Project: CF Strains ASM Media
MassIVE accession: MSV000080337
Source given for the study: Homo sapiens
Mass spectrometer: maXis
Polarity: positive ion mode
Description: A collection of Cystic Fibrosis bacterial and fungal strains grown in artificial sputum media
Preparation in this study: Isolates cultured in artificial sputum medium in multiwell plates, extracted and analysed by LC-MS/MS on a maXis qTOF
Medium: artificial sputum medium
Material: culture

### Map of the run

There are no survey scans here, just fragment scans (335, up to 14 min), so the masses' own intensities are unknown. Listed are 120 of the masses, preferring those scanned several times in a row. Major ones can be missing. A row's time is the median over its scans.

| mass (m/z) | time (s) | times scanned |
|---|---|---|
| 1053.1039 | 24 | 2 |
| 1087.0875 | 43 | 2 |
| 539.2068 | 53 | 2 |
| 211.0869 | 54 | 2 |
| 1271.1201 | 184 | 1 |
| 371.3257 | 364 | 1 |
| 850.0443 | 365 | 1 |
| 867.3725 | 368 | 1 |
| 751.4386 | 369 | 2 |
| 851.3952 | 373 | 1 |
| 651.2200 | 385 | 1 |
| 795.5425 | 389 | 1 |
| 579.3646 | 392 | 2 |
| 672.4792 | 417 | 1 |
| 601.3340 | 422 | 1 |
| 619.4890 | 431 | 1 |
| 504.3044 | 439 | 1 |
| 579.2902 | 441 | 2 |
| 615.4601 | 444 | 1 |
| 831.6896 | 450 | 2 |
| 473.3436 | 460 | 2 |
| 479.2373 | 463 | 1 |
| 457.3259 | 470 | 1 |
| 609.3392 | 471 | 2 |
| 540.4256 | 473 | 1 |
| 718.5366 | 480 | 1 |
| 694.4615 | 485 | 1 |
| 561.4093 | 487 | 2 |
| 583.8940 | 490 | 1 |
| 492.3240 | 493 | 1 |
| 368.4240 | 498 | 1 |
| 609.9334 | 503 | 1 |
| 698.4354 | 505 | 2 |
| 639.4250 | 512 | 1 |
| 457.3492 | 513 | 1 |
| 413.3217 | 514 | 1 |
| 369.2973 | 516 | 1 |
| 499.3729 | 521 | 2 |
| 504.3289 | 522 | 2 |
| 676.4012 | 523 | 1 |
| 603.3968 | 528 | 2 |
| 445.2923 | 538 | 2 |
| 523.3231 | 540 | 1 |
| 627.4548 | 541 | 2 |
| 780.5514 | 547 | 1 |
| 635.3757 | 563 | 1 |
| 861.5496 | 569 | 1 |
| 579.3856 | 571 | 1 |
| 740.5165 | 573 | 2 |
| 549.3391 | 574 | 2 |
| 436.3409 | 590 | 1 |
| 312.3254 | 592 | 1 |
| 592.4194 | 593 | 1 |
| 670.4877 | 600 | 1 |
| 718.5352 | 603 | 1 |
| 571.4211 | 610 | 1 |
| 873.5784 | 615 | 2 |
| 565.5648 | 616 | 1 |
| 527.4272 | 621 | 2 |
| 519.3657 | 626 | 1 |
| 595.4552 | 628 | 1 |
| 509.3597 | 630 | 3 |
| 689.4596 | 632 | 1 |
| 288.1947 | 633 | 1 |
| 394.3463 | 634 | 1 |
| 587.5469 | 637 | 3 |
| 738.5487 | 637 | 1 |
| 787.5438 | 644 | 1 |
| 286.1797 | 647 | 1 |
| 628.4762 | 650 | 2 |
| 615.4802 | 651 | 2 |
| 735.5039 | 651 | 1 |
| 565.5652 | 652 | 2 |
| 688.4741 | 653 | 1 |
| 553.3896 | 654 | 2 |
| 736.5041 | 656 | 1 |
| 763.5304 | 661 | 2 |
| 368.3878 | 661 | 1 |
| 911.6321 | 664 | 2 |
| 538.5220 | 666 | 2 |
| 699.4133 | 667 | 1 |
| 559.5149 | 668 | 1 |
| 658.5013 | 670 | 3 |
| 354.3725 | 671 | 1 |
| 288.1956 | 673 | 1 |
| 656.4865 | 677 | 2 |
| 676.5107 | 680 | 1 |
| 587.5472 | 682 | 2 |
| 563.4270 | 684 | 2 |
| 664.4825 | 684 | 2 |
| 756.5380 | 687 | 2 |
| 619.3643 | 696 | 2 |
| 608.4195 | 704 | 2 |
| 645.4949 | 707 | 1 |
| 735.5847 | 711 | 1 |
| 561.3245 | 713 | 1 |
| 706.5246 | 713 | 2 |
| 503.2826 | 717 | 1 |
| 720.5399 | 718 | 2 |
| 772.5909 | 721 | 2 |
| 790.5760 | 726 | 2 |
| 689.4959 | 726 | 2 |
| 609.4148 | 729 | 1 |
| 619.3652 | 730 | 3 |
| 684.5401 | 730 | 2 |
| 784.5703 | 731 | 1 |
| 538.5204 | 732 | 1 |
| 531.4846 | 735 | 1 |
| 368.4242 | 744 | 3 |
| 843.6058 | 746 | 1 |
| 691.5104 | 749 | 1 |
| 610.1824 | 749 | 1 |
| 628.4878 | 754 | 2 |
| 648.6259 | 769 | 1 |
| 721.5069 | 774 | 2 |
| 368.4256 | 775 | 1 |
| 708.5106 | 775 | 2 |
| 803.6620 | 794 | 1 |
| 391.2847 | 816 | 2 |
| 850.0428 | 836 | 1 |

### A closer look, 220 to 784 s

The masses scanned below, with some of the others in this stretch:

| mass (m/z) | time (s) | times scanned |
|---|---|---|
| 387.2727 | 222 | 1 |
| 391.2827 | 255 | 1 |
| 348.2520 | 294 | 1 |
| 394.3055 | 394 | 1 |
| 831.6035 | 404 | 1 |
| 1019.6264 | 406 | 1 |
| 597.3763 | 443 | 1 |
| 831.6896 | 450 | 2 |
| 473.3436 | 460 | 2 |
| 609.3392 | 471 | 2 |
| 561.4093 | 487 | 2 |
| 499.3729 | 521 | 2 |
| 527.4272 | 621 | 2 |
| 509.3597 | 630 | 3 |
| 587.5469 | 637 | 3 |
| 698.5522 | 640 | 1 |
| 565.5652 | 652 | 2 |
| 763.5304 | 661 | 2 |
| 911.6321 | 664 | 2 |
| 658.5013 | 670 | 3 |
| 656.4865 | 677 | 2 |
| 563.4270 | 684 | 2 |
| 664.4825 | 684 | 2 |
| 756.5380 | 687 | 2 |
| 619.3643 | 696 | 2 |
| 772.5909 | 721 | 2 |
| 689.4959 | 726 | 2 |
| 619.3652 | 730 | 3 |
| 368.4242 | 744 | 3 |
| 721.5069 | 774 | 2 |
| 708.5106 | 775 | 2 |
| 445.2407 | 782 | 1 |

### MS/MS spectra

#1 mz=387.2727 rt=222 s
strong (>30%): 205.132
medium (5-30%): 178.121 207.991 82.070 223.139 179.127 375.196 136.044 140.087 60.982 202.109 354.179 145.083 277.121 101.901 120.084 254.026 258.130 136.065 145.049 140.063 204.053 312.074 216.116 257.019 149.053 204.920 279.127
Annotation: Tentative composition C20H36N4NaO2+. This scan alone may not settle the call.
Assigned peaks: 205.132 C10H18N2NaO+ loss of C10H18N2O; 179.127 C7H16N4Na+; 178.121 C9H17NNaO+; 145.049 C5H6N4Na+

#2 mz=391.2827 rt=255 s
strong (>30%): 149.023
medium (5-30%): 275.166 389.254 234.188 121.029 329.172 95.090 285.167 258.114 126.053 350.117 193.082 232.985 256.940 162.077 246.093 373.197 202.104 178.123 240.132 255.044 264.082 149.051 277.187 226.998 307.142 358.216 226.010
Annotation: Tentative composition C24H39O4+. Much of the strong signal is not assigned to this ion.

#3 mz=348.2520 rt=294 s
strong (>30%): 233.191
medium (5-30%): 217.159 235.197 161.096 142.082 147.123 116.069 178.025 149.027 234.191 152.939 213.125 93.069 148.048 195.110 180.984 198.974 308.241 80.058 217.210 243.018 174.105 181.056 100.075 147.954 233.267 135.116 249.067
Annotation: Tentative composition C21H34NO3+.

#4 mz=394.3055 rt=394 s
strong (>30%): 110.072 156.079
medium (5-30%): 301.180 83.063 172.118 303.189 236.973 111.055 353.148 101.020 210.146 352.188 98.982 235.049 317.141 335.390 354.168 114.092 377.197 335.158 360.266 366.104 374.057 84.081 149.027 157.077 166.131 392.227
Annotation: Likely formula C22H39N3O3 ([M+H]+, ion C22H40N3O3+). Much of the strong signal is not assigned to this ion.

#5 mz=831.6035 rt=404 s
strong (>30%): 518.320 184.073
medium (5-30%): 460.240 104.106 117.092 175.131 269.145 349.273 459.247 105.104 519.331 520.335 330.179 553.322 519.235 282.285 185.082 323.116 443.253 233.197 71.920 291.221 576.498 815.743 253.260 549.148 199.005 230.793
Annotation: By mass alone: 117.092 C6H13O2+, 104.106 C5H14NO+. Possible markers: 104.106 (choline). No formula scored well. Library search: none.

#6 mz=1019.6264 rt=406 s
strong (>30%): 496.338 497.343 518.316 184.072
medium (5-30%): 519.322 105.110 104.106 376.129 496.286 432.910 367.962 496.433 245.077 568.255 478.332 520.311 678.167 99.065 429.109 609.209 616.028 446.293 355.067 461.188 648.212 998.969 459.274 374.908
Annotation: By mass alone: 104.106 C5H14NO+, 99.065 C3H7N4+. No formula scored well. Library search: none.

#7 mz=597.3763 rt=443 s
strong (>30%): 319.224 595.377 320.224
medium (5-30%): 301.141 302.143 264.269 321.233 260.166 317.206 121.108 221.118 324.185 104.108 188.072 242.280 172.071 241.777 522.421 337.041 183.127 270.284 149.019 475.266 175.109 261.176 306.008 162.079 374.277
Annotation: By mass alone: 172.071 C6H10N3O3+, 104.108 C5H14NO+. No formula scored well. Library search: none.

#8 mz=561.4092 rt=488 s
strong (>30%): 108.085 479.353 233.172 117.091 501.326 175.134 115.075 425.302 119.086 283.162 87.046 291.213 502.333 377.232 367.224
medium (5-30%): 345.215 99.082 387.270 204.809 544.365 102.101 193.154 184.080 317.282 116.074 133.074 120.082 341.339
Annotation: Mass differences fit C3H9N to 502.333. By mass alone: 120.082 C8H10N+, 119.086 C9H11+, 102.101 C4H12N3+, 99.082 C6H11O+. Possible markers: 120.082 (phenylalanine immonium). No formula scored well. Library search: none.

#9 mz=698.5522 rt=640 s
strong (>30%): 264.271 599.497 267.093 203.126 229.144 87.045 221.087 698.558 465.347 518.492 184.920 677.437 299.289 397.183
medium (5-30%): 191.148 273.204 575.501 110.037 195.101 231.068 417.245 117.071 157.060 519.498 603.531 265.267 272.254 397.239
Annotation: Tentative composition C40H76NO8+. This scan alone may not settle the call.

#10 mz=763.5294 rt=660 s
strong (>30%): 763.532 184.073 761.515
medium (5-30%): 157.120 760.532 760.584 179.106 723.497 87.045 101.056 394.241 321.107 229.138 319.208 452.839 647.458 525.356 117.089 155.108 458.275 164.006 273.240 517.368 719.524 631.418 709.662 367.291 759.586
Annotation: By mass alone: 155.108 C9H15O2+, 87.045 C4H7O2+. No formula scored well. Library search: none.

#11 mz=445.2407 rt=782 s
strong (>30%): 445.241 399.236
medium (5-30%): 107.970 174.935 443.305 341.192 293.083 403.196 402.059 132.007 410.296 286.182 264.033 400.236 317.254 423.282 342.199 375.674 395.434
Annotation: Mass differences fit C3H6 to 403.196, CH2O2 to 399.236. No formula scored well. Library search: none.

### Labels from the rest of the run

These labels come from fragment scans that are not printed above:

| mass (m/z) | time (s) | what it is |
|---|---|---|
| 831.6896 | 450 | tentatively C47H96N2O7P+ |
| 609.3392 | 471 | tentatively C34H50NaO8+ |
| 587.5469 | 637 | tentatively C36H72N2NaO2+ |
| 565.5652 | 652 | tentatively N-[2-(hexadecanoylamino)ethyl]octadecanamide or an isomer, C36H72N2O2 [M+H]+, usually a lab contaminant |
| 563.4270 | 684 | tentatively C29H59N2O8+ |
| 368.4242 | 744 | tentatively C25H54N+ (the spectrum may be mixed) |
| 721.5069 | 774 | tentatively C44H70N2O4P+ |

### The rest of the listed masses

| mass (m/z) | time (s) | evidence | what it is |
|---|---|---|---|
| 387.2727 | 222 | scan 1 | tentatively C20H36N4NaO2+ |
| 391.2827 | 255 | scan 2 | tentatively C24H39O4+ (the spectrum may be mixed) |
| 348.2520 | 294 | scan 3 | tentatively C21H34NO3+ |
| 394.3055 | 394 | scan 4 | probably C22H39N3O3 [M+H]+ (the spectrum may be mixed) |
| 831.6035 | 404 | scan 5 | unlabelled |
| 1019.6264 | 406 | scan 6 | unlabelled |
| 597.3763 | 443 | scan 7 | unlabelled |
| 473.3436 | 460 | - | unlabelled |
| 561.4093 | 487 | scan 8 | unlabelled |
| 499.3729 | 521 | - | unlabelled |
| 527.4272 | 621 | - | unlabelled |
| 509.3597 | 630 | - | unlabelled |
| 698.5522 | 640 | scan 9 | tentatively C40H76NO8+ |
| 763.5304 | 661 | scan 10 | unlabelled |
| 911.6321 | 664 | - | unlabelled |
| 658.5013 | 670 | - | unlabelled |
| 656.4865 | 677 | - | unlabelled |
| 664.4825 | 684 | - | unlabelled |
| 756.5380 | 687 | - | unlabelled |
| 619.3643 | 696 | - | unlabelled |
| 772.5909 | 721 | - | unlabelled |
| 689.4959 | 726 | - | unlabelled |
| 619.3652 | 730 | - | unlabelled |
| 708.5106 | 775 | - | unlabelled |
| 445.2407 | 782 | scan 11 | unlabelled |